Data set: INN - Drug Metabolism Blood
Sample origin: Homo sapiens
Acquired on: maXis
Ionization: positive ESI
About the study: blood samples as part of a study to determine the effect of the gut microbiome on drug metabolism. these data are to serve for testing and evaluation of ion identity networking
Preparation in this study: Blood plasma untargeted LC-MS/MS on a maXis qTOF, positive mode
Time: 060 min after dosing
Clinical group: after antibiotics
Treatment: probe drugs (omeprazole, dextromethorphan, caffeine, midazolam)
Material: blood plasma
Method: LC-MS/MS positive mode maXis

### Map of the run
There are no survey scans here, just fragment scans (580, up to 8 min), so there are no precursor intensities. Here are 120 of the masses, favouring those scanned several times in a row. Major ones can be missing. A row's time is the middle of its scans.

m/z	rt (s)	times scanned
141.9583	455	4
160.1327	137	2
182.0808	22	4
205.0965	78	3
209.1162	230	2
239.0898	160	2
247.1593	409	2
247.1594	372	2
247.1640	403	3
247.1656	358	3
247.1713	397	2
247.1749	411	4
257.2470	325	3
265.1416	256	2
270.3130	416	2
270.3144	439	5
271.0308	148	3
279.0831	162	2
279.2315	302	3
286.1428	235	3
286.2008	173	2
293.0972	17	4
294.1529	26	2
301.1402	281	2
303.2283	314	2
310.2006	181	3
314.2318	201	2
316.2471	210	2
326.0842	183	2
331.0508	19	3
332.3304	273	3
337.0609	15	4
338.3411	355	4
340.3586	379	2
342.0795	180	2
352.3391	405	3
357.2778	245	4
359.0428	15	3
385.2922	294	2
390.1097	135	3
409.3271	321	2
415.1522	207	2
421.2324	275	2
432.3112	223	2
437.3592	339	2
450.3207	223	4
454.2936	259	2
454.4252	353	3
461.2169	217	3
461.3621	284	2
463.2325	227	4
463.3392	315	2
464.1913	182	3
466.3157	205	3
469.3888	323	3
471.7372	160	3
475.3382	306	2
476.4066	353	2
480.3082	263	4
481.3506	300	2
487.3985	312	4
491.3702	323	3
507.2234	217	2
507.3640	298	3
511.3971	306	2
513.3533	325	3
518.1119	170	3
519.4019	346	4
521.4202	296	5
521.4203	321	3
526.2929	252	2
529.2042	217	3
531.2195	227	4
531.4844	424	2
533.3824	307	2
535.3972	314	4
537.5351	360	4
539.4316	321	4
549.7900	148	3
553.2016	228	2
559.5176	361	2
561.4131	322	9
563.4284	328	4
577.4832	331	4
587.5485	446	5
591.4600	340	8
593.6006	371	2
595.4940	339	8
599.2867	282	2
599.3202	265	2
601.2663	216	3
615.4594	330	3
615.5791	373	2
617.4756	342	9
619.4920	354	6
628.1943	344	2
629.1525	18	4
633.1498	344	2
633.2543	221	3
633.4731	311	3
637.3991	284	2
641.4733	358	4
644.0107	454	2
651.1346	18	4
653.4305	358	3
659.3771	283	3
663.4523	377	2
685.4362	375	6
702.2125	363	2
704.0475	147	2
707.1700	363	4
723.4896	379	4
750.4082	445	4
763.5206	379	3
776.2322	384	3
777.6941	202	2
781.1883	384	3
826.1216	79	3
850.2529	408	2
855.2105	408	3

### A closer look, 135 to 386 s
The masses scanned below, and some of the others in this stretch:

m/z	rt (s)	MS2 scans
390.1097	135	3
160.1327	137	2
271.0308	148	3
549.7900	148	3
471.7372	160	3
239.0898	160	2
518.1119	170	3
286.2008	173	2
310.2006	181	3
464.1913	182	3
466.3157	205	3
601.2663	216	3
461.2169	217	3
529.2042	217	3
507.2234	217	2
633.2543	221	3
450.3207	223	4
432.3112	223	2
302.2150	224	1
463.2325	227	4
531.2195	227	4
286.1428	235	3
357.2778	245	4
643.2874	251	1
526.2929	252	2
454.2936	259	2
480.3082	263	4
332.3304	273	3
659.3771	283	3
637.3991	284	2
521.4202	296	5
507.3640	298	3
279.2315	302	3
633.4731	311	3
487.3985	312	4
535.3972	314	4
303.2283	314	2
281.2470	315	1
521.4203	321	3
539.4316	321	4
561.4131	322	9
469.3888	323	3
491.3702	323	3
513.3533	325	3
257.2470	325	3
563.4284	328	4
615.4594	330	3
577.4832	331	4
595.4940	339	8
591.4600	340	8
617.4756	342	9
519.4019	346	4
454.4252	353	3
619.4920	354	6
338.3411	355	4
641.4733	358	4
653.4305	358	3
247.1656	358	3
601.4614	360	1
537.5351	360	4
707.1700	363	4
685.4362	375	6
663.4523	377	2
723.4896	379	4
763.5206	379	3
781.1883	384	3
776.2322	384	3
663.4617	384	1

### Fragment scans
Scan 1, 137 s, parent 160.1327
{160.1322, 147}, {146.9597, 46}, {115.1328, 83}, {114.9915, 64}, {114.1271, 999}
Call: Composition C8H18NO2+; not identified further. Confidence 1.00.
Peak formulas, by exact mass: 114.1271 = C7H16N+ loss of CH2O2; 160.1322 = C8H18NO2+ (precursor)

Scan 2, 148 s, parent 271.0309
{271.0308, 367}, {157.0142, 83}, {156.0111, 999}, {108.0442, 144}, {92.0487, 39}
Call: Putatively sulfamethizole (C9H10N4O2S2, [M+H]+): Cc1nnc(NS(=O)(=O)c2ccc(N)cc2)s1.
Peak formulas, by exact mass: 92.0487 = C6H6N+ (*c1ccc(N)cc1); 108.0442 = C6H6NO+ loss of C3H5N3OS2; 156.0111 = C6H6NO2S+ (*S(=O)(=O)c1ccc(N)cc1); 271.0308 = C9H11N4O2S2+ (precursor)

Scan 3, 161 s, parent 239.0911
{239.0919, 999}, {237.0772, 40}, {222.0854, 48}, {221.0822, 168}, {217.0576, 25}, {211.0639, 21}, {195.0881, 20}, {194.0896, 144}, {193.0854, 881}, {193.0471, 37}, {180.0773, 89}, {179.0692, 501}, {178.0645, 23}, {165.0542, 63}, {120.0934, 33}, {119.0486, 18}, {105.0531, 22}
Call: C12H15O5+; most likely C12H14O5 as [M+H]+. No structure assigned. Confidence 0.97.
Peak formulas, by exact mass: 165.0542 = C9H9O3+ loss of C3H6O2; 179.0692 = C10H11O3+ loss of C2H4O2; 193.0854 = C11H13O3+ loss of CH2O2; 221.0822 = C12H13O4+ loss of H2O; 239.0919 = C12H15O5+ (precursor)
Chance of each structure for C12H14O5 [M+H]+: 3-carboxy-4-methyl-5-propylene-2-furanpropanoic acid, CC=Cc1oc(CCC(=O)O)c(C(=O)O)c1C, p=0.35; 3,4-dimethyl-5-carboxyethyl-2-furanacrylic acid, Cc1c(C=CC(=O)O)oc(CCC(=O)O)c1C, p=0.14; CC1=CC(=O)C(CC(=O)O)(CC(=O)O)C(C)=C1, p=0.04; CC1=CC=C(C)C(CC(=O)O)(CC(=O)O)C1=O, p=0.03; other, p=0.44

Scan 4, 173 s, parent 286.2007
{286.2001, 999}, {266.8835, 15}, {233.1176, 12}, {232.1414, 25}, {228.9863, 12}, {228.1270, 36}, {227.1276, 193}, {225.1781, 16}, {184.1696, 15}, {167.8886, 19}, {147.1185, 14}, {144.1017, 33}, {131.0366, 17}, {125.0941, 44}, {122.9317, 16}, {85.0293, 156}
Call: Level 3: CAR 8:1 | C15H27NO4 | [M+H]+.
Peak formulas, by exact mass: 85.0293 = C4H5O2+; 144.1017 = C7H14NO2+ loss of C8H14O2; 147.1185 = C11H15+; 184.1696 = C11H22NO+ loss of C4H6O3; 227.1276 = C12H19O4+ loss of C3H9N; 286.2001 = C15H28NO4+ (precursor)

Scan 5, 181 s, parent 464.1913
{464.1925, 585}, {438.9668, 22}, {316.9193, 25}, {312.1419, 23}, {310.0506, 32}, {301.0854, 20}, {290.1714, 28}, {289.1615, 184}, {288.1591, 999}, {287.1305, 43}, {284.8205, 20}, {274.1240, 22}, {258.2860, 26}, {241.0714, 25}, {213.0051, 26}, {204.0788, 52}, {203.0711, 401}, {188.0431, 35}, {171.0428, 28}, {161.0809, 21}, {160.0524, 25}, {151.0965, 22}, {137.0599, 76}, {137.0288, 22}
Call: C23H30NO9+; most likely C23H29NO9 as [M+H]+. No structure assigned. Confidence 0.93. Likely class: Organooxygen compounds.
Peak formulas, by exact mass: 137.0599 = C8H9O2+; 203.0711 = C12H11O3+; 288.1591 = C17H22NO3+ loss of C6H8O6; 464.1925 = C23H30NO9+ (precursor)
Chance of each structure for C23H29NO9 [M+H]+: COc1cc(C=CC=CC(=O)N2CCCCC2)ccc1OC1OC(C(=O)O)C(O)C(O)C1O (in silico), p=0.20; other, p=0.80

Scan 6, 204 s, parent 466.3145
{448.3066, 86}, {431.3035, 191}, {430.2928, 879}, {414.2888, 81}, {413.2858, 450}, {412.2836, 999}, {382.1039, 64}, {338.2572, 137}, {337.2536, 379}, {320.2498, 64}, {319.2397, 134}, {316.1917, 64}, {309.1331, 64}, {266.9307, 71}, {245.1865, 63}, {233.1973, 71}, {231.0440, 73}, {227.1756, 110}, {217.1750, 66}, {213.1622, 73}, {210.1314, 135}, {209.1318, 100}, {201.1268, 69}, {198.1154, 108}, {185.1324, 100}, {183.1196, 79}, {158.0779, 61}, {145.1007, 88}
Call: C26H43NO6, [M+H]+: glycocholic acid or an isomer (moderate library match). CC(CCC(=O)NCC(=O)O)C1CCC2C3C(O)CC4CC(O)CCC4(C)C3CC(O)C12C.
Peak formulas, by exact mass: 185.1324 = C14H17+; 209.1318 = C16H17+; 210.1314 = C8H20NO5+; 213.1622 = C16H21+; 319.2397 = C24H31+; 337.2536 = C24H33O+; 412.2836 = C26H38NO3+ loss of 3 H2O; 430.2928 = C26H40NO4+ loss of 2 H2O; 448.3066 = C26H42NO5+ loss of H2O

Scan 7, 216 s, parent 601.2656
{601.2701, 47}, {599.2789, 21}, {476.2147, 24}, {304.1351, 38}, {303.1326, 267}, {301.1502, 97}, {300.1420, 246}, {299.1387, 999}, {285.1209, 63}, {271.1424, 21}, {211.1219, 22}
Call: Composition C33H37N4O7+; not identified further. Confidence 0.95. Likely class: Tetrapyrroles and derivatives.
Peak formulas, by exact mass: 299.1387 = C17H19N2O3+; 301.1502 = C12H21N4O5+; 601.2701 = C33H37N4O7+ (precursor)

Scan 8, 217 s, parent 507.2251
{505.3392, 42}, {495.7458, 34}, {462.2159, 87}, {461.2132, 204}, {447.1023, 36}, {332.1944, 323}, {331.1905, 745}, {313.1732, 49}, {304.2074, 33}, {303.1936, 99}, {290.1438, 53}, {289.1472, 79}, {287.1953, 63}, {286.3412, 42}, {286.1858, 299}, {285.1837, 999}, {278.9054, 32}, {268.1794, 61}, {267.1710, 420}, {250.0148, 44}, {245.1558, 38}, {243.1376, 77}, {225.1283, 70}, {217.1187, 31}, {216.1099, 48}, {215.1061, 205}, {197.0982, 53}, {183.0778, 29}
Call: C26H35O10+; most likely C26H34O10 as [M+H]+. No structure assigned. Confidence 0.86.
Peak formulas, by exact mass: 197.0982 = C14H13O+; 215.1061 = C14H15O2+; 225.1283 = C16H17O+; 243.1376 = C16H19O2+; 285.1837 = C19H25O2+; 303.1936 = C19H27O3+; 331.1905 = C20H27O4+ loss of C6H8O6; 461.2132 = C25H33O8+ loss of CH2O2

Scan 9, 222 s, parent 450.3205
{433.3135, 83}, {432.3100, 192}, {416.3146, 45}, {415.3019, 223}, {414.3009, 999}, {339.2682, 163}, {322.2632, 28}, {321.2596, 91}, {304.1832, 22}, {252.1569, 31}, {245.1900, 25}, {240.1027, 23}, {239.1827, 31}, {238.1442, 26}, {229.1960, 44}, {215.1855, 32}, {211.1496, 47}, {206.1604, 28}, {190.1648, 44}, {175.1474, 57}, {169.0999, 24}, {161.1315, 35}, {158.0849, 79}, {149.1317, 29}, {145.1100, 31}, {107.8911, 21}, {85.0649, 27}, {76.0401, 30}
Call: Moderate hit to Glycoursodeoxycholic acid, CC(CCC(=O)NCC(=O)O)C1CCC2C3C(O)CC4CC(O)CCC4(C)C3CCC12C; C26H43NO5 as [M+H]+. The formula is firmer than the structure. The spectrum does not separate it from glycodeoxycholic acid (CC(CCC(=O)NCC(=O)O)C1CCC2C3CCC4CC(O)CCC4(C)C3CC(O)C12C).
Peak formulas, by exact mass: 161.1315 = C12H17+; 175.1474 = C13H19+; 211.1496 = C16H19+; 229.1960 = C17H25+; 238.1442 = C13H20NO3+; 252.1569 = C14H22NO3+ loss of C12H22O2; 321.2596 = C24H33+; 339.2682 = C24H35O+; 414.3009 = C26H40NO3+ loss of 2 H2O; 432.3100 = C26H42NO4+ loss of H2O

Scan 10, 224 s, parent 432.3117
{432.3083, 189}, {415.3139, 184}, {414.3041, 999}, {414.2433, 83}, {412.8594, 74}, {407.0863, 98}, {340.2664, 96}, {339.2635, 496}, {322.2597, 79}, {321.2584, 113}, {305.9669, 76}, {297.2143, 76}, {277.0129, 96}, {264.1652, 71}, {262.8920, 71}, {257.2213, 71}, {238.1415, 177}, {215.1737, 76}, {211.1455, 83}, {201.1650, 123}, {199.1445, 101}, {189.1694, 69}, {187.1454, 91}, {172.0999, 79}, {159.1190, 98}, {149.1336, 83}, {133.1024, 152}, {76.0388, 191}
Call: Comes out with scan 9, and the two masses fit one molecule, C26H43NO5, as [M+H]+ there and [M+H-H2O]+ here. That would make the ion C26H42NO4+.
Peak formulas, by exact mass: 76.0388 = C2H6NO2+; 133.1024 = C10H13+; 149.1336 = C11H17+; 201.1650 = C15H21+; 238.1415 = C13H20NO3+ loss of C13H22O; 321.2584 = C24H33+; 414.3041 = C26H40NO3+ loss of H2O; 432.3083 = C26H42NO4+ (precursor)

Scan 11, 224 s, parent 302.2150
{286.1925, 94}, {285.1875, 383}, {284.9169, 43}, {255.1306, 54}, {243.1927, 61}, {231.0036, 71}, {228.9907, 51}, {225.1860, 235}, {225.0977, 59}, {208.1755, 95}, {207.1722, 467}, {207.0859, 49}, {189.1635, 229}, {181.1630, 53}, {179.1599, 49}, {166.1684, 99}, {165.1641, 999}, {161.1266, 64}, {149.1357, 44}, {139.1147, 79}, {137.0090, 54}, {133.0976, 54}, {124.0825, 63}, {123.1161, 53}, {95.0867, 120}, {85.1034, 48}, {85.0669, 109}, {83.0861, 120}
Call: Composition C16H32NO2S+; not identified further. Confidence 0.97.
Peak formulas, by exact mass: 83.0861 = C6H11+; 95.0867 = C7H11+; 123.1161 = C9H15+ loss of C7H17NO2S; 165.1641 = C12H21+ loss of C4H11NO2S; 189.1635 = C14H21+; 207.1722 = C14H23O+; 225.1860 = C14H25O2+ loss of C2H7NS; 285.1875 = C16H29O2S+ loss of NH3

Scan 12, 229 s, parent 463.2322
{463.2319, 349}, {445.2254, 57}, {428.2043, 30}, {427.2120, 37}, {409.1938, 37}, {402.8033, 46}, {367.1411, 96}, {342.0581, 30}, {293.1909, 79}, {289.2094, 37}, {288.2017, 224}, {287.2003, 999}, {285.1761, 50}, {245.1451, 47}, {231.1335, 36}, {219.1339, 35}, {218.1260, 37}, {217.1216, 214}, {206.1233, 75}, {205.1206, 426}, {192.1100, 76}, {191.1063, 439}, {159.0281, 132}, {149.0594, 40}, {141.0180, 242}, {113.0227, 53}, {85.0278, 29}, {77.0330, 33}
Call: Composition C25H35O8+; not identified further. Confidence 0.97.
Peak formulas, by exact mass: 113.0227 = C5H5O3+; 141.0180 = C6H5O4+; 159.0281 = C6H7O5+; 191.1063 = C12H15O2+; 205.1206 = C13H17O2+; 217.1216 = C14H17O2+; 287.2003 = C19H27O2+ loss of C6H8O6; 293.1909 = C21H25O+ loss of C4H10O7; 367.1411 = C18H23O8+ loss of C7H12; 445.2254 = C25H33O7+ loss of H2O; 463.2319 = C25H35O8+ (precursor)

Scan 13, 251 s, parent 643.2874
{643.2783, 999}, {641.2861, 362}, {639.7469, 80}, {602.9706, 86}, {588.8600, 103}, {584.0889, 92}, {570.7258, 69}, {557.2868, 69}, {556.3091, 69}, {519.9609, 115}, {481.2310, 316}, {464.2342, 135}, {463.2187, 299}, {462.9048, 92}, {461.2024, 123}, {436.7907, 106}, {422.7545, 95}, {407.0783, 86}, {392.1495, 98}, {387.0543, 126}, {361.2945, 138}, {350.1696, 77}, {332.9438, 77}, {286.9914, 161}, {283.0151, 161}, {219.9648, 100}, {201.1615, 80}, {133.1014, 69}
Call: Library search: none. No confident formula. Neutral losses: C3H2O3 to 557.2868, C6H10O5 to 481.2310, C6H12O6 to 463.2187.

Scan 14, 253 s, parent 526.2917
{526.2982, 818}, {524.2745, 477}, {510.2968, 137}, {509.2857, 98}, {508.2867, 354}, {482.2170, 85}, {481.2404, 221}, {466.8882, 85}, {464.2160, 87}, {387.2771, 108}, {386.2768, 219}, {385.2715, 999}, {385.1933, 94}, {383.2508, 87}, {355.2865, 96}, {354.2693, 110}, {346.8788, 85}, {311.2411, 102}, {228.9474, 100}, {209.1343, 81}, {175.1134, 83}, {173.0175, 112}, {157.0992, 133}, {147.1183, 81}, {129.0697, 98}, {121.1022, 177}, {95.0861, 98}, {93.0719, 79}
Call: lysophosphatidylethanolamine; LPE 22:6; C27H44NO7P; [M+H]+. Double-bond position and branching are not determined.
Peak formulas, by exact mass: 95.0861 = C7H11+; 121.1022 = C9H13+; 129.0697 = C10H9+; 147.1183 = C11H15+; 175.1134 = C12H15O+; 209.1343 = C16H17+; 355.2865 = C21H39O4+ loss of C6H6NO3P; 464.2160 = C24H35NO6P+; 481.2404 = C25H38O7P+ loss of C2H7N; 508.2867 = C27H43NO6P+ loss of H2O; 526.2982 = C27H45NO7P+ (precursor)

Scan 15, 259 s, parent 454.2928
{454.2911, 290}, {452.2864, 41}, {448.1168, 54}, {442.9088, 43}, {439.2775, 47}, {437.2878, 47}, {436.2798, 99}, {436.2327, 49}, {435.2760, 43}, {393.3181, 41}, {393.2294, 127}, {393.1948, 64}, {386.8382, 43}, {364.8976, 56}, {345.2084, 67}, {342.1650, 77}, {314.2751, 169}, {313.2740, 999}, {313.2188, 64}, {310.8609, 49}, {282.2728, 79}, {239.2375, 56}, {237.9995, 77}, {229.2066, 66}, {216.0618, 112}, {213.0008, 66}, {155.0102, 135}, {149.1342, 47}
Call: [M+H]+ of LPE 16:0, C21H44NO7P (rule-based lipid annotation).
Peak formulas, by exact mass: 149.1342 = C11H17+; 155.0102 = C3H8O5P+; 216.0618 = C5H15NO6P+; 239.2375 = C16H31O+; 313.2740 = C19H37O3+ loss of C2H8NO4P; 342.1650 = C13H29NO7P+ loss of C8H16; 436.2798 = C21H43NO6P+ loss of H2O

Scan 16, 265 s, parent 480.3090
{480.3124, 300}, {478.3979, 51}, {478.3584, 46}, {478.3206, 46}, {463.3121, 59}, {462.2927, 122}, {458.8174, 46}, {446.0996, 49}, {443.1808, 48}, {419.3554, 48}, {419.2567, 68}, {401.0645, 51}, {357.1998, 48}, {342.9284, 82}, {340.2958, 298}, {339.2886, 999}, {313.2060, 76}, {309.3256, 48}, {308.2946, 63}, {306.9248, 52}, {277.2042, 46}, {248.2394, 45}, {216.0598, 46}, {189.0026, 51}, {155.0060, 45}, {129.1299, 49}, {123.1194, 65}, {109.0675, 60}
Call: LPE 18:1, C23H46NO7P, [M+H]+; lysophosphatidylethanolamine by its class-specific fragments. The chain is known only by its carbons and double bonds.
Peak formulas, by exact mass: 248.2394 = C17H30N+; 308.2946 = C20H38NO+ loss of C3H9O6P; 339.2886 = C21H39O3+ loss of C2H8NO4P; 357.1998 = C15H34O7P+ loss of C8H13N; 419.2567 = C21H40O6P+ loss of C2H7NO; 462.2927 = C23H45NO6P+ loss of H2O; 480.3124 = C23H47NO7P+ (precursor)

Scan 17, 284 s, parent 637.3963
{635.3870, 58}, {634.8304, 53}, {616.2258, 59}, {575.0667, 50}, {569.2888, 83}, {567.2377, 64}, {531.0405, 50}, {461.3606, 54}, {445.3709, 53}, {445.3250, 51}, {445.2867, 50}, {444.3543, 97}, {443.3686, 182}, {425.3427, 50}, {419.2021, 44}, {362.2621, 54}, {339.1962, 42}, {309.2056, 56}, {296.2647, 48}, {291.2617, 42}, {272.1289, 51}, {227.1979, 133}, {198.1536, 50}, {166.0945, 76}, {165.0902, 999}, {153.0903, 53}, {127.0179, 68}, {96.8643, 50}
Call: Best ion formula, uncertain: C35H57O10+. Confidence 0.55.
Peak formulas, by exact mass: 153.0903 = C9H13O2+; 165.0902 = C10H13O2+; 227.1979 = C14H27O2+; 309.2056 = C18H29O4+; 339.1962 = C22H27O3+; 419.2021 = C23H31O7+; 425.3427 = C29H45O2+; 445.3709 = C29H49O3+ loss of C6H8O7; 461.3606 = C29H49O4+ loss of C6H8O6

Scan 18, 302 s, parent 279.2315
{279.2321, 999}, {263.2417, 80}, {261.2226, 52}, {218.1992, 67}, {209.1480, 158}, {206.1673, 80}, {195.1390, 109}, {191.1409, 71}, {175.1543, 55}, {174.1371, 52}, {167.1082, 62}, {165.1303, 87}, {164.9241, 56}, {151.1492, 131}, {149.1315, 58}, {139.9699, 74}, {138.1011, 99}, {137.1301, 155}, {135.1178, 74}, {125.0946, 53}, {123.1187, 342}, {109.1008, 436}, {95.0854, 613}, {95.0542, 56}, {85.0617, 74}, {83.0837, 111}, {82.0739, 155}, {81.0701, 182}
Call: Composition C18H31O2+; not identified further. Confidence 0.99.
Peak formulas, by exact mass: 81.0701 = C6H9+ loss of C12H22O2; 83.0837 = C6H11+ loss of C12H20O2; 95.0854 = C7H11+ loss of C11H20O2; 109.1008 = C8H13+ loss of C10H18O2; 123.1187 = C9H15+ loss of C9H16O2; 125.0946 = C8H13O+ loss of C10H18O; 135.1178 = C10H15+ loss of C8H16O2; 149.1315 = C11H17+ loss of C7H14O2; 151.1492 = C11H19+ loss of C7H12O2; 167.1082 = C10H15O2+ loss of C8H16; 191.1409 = C13H19O+ loss of C5H12O; 195.1390 = C12H19O2+ loss of C6H12; 261.2226 = C18H29O+ loss of H2O; 279.2321 = C18H31O2+ (precursor)

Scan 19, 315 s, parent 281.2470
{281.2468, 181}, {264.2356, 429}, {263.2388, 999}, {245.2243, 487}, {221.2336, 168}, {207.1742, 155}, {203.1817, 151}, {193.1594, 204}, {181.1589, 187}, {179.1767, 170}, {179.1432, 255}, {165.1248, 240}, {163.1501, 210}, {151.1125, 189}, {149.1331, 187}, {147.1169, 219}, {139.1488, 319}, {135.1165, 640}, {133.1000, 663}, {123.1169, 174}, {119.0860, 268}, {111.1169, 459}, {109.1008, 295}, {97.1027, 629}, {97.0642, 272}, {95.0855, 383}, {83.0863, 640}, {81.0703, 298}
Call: Composition C18H33O2+; not identified further. Confidence 1.00.
Peak formulas, by exact mass: 81.0703 = C6H9+; 83.0863 = C6H11+ loss of C12H22O2; 95.0855 = C7H11+ loss of C11H22O2; 97.0642 = C6H9O+ loss of C12H24O; 97.1027 = C7H13+ loss of C11H20O2; 109.1008 = C8H13+ loss of C10H20O2; 111.1169 = C8H15+ loss of C10H18O2; 119.0860 = C9H11+; 123.1169 = C9H15+ loss of C9H18O2; 133.1000 = C10H13+; 135.1165 = C10H15+ loss of C8H18O2; 139.1488 = C10H19+ loss of C8H14O2; 147.1169 = C11H15+; 149.1331 = C11H17+ loss of C7H16O2; 151.1125 = C10H15O+ loss of C8H18O; 163.1501 = C12H19+ loss of C6H14O2; 179.1432 = C12H19O+ loss of C6H14O; 181.1589 = C12H21O+ loss of C6H12O; 193.1594 = C13H21O+ loss of C5H12O; 203.1817 = C15H23+; 207.1742 = C14H23O+ loss of C4H10O; 245.2243 = C18H29+ loss of 2 H2O; 263.2388 = C18H31O+ loss of H2O; 281.2468 = C18H33O2+ (precursor)

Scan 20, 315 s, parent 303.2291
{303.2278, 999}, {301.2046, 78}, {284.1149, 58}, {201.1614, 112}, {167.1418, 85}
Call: Composition C18H32NaO2+; not identified further. This ion alone may not settle the call. Confidence 0.98.

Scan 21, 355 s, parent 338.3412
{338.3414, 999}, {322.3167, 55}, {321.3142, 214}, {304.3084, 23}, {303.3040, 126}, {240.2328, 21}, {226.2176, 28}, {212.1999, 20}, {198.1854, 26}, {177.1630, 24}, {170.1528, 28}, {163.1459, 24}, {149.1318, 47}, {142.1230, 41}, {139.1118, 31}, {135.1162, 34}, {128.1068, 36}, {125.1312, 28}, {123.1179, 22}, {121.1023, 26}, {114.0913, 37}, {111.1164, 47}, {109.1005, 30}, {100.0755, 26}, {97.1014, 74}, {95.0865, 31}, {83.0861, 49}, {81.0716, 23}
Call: [M+H]+ of FA 22:1 amide, C22H43NO; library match, given at the level the spectrum supports.
Peak formulas, by exact mass: 81.0716 = C6H9+; 83.0861 = C6H11+; 95.0865 = C7H11+; 97.1014 = C7H13+; 100.0755 = C5H10NO+; 109.1005 = C8H13+; 111.1164 = C8H15+; 114.0913 = C6H12NO+; 121.1023 = C9H13+; 123.1179 = C9H15+; 125.1312 = C9H17+; 128.1068 = C7H14NO+; 135.1162 = C10H15+; 139.1118 = C9H15O+ loss of C13H29N; 142.1230 = C8H16NO+ loss of C14H28; 149.1318 = C11H17+; 170.1528 = C10H20NO+ loss of C12H24; 177.1630 = C13H21+; 198.1854 = C12H24NO+ loss of C10H20; 212.1999 = C13H26NO+ loss of C9H18; 226.2176 = C14H28NO+ loss of C8H16; 240.2328 = C15H30NO+ loss of C7H14; 303.3040 = C22H39+ loss of H2O + NH3; 321.3142 = C22H41O+ loss of NH3; 338.3414 = C22H44NO+ (precursor)

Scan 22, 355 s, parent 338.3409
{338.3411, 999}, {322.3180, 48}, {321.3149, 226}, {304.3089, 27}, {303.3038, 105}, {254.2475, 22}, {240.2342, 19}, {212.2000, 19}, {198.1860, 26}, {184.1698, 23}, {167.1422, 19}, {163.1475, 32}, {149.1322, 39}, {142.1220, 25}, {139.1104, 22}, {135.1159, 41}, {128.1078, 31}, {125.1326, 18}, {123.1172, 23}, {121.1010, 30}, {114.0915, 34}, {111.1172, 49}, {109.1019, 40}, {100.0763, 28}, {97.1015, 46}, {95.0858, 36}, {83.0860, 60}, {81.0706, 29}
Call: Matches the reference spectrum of FA 22:1 amide: C22H43NO, ion [M+H]+.
Peak formulas, by exact mass: 81.0706 = C6H9+; 83.0860 = C6H11+; 95.0858 = C7H11+; 97.1015 = C7H13+; 100.0763 = C5H10NO+; 109.1019 = C8H13+; 111.1172 = C8H15+; 114.0915 = C6H12NO+; 121.1010 = C9H13+; 123.1172 = C9H15+; 125.1326 = C9H17+; 128.1078 = C7H14NO+; 135.1159 = C10H15+; 139.1104 = C9H15O+ loss of C13H29N; 142.1220 = C8H16NO+ loss of C14H28; 149.1322 = C11H17+; 163.1475 = C12H19+; 184.1698 = C11H22NO+ loss of C11H22; 198.1860 = C12H24NO+ loss of C10H20; 212.2000 = C13H26NO+ loss of C9H18; 240.2342 = C15H30NO+ loss of C7H14; 254.2475 = C16H32NO+ loss of C6H12; 303.3038 = C22H39+ loss of H2O + NH3; 321.3149 = C22H41O+ loss of NH3; 338.3411 = C22H44NO+ (precursor)

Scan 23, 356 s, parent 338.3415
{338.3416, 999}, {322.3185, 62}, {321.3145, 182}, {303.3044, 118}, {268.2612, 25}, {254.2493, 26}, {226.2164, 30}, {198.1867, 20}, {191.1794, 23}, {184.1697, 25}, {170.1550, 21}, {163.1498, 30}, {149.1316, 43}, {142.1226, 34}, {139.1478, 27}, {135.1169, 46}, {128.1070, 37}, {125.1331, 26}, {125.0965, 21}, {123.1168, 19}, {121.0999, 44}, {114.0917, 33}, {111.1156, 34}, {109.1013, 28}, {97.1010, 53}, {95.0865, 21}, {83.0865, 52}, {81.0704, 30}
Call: [M+H]+ of FA 22:1 amide, C22H43NO. Confidence 0.95.
Peak formulas, by exact mass: 81.0704 = C6H9+; 83.0865 = C6H11+; 95.0865 = C7H11+; 97.1010 = C7H13+; 109.1013 = C8H13+; 111.1156 = C8H15+; 114.0917 = C6H12NO+; 121.0999 = C9H13+; 123.1168 = C9H15+; 125.0965 = C8H13O+; 125.1331 = C9H17+; 128.1070 = C7H14NO+; 135.1169 = C10H15+; 139.1478 = C10H19+ loss of C12H25NO; 142.1226 = C8H16NO+ loss of C14H28; 149.1316 = C11H17+; 163.1498 = C12H19+; 170.1550 = C10H20NO+ loss of C12H24; 184.1697 = C11H22NO+ loss of C11H22; 198.1867 = C12H24NO+ loss of C10H20; 226.2164 = C14H28NO+ loss of C8H16; 254.2493 = C16H32NO+ loss of C6H12; 268.2612 = C17H34NO+ loss of C5H10; 303.3044 = C22H39+ loss of H2O + NH3; 321.3145 = C22H41O+ loss of NH3; 338.3416 = C22H44NO+ (precursor)

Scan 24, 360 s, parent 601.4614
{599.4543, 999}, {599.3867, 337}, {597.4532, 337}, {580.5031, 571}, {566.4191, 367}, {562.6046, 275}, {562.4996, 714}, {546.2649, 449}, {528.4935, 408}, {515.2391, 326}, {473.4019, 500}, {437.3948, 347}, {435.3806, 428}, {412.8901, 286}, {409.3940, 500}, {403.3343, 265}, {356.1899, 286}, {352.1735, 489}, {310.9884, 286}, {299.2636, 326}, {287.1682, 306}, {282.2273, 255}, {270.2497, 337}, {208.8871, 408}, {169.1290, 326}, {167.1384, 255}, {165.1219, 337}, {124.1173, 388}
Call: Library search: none. No confident formula. Neutral losses: H2O + NH3 to 566.4191. By mass alone: 165.1219 C6H17N2O3+.

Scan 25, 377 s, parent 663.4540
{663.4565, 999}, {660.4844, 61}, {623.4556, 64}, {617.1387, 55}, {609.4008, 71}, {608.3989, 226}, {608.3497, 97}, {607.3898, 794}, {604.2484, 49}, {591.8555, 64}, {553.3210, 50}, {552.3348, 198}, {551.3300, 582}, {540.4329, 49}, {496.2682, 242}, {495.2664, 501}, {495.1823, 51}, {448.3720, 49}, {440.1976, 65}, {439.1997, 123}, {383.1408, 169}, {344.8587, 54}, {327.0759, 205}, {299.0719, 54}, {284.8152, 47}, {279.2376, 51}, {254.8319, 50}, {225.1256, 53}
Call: Level 3: C42H63O4P | [M+H]+ | Tris(2,4-di-tert-butylphenyl)phosphate or isomer | CC(C)(C)c1ccc(OP(=O)(Oc2ccc(C(C)(C)C)cc2C(C)(C)C)Oc2ccc(C(C)(C)C)cc2C(C)(C)C)c(C(C)(C)C)c1.
Peak formulas, by exact mass: 327.0759 = C18H16O4P+; 383.1408 = C22H24O4P+; 439.1997 = C26H32O4P+; 495.2664 = C30H40O4P+ loss of C12H24; 551.3300 = C34H48O4P+ loss of C8H16; 607.3898 = C38H56O4P+ loss of C4H8; 663.4565 = C42H64O4P+ (precursor)

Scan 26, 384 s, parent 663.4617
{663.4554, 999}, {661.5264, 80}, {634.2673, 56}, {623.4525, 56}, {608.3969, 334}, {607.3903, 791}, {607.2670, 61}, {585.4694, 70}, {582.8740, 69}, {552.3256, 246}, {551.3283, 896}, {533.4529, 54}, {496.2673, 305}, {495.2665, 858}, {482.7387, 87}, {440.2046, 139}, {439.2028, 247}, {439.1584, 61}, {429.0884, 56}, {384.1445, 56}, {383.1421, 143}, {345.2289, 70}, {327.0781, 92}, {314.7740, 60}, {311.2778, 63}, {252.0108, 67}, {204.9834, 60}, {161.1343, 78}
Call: Best ion formula, uncertain: C42H64O4P+. This scan alone may not settle the call. Confidence 0.81.
Peak formulas, by exact mass: 161.1343 = C12H17+; 383.1421 = C22H24O4P+; 439.2028 = C26H32O4P+; 495.2665 = C30H40O4P+ loss of C12H24; 551.3283 = C34H48O4P+ loss of C8H16; 607.3903 = C38H56O4P+ loss of C4H8; 663.4554 = C42H64O4P+ (precursor)
Chance of each structure for C42H63O4P [M+H]+: Tris(2,4-di-tert-butylphenyl)phosphate, CC(C)(C)c1ccc(OP(=O)(Oc2ccc(C(C)(C)C)cc2C(C)(C)C)Oc2ccc(C(C)(C)C)cc2C(C)(C)C)c(C(C)(C)C)c1, p=0.32; tris(2,6-ditert-butylphenyl) phosphate, CC(C)(C)c1cccc(C(C)(C)C)c1OP(=O)(Oc1c(C(C)(C)C)cccc1C(C)(C)C)Oc1c(C(C)(C)C)cccc1C(C)(C)C, p=0.03; other, p=0.65

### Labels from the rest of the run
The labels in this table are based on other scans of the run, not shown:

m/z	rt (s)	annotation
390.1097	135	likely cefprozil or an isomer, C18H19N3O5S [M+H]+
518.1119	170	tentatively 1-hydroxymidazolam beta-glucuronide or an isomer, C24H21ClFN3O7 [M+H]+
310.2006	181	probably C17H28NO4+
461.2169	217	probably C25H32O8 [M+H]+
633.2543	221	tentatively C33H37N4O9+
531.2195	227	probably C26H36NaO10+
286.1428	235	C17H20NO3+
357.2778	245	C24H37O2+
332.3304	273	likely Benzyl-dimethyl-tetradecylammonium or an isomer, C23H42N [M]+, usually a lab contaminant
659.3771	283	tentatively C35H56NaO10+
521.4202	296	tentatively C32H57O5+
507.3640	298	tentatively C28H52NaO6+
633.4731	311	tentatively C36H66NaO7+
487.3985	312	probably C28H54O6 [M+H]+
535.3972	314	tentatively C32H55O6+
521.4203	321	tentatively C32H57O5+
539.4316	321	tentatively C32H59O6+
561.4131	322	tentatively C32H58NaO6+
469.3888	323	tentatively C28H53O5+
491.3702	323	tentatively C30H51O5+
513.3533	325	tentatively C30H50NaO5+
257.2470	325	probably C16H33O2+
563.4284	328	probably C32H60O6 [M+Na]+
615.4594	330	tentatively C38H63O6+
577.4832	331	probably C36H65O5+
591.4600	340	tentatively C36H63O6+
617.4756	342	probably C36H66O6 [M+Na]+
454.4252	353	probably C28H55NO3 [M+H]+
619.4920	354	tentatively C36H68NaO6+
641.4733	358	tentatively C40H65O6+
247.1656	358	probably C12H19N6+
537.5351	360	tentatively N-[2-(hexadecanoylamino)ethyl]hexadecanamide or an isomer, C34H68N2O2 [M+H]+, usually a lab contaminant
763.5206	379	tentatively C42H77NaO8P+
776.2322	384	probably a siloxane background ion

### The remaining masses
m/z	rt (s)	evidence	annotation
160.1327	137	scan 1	C8H18NO2+
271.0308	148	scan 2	putatively sulfamethizole, C9H10N4O2S2 [M+H]+, often an added standard
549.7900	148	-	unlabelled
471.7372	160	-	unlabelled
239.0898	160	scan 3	probably C12H14O5 [M+H]+
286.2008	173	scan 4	CAR 8:1, C15H27NO4 [M+H]+
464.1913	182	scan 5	probably C23H29NO9 [M+H]+
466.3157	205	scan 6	tentatively glycocholic acid or an isomer, C26H43NO6 [M+H]+
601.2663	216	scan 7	C33H37N4O7+
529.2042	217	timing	probably [M+Na]+ of the molecule that gives 507.2234 (C26H34O10)
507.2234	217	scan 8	probably C26H34O10 [M+H]+
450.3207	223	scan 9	tentatively Glycoursodeoxycholic acid or an isomer, C26H43NO5 [M+H]+
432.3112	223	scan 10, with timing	probably [M+H-H2O]+ of the molecule that gives 450.3207 (tentatively Glycoursodeoxycholic acid or an isomer)
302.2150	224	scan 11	C16H32NO2S+
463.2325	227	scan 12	C25H35O8+
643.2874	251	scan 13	unlabelled
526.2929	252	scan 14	LPE 22:6, C27H44NO7P [M+H]+
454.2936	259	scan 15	LPE 16:0, C21H44NO7P [M+H]+
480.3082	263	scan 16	LPE 18:1, C23H46NO7P [M+H]+
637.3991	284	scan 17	tentatively C35H57O10+
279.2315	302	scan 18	C18H31O2+
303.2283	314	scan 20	probably C18H32NaO2+
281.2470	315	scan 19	C18H33O2+
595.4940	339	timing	probably [M+H]+ of the molecule that gives 617.4756 (C36H66O6)
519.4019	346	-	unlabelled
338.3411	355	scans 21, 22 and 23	putatively FA 22:1 amide, C22H43NO [M+H]+, usually a lab contaminant
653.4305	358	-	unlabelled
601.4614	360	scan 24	unlabelled
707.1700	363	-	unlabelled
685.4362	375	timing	probably [M+Na]+ of the molecule that gives 663.4523 (tentatively Tris(2,4-di-tert-butylphenyl)phosphate or an isomer), usually a lab contaminant
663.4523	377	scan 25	tentatively Tris(2,4-di-tert-butylphenyl)phosphate or an isomer, C42H63O4P [M+H]+, usually a lab contaminant
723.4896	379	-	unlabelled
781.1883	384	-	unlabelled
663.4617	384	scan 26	tentatively C42H64O4P+

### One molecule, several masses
- At 217 s, 2 masses probably come from one molecule, C26H34O10: 507.2234 [M+H]+ and 529.2042 [M+Na]+.
- At 223 s, 2 masses probably come from one molecule, tentatively Glycoursodeoxycholic acid or an isomer (C26H43NO5): 450.3207 [M+H]+ and 432.3112 [M+H-H2O]+.
- At 342 s, 2 masses probably come from one molecule, C36H66O6: 617.4756 [M+Na]+ and 595.4940 [M+H]+.
- At 377 s, 2 masses probably come from one molecule, tentatively Tris(2,4-di-tert-butylphenyl)phosphate or an isomer (C42H63O4P), usually a lab contaminant: 663.4523 [M+H]+ and 685.4362 [M+Na]+.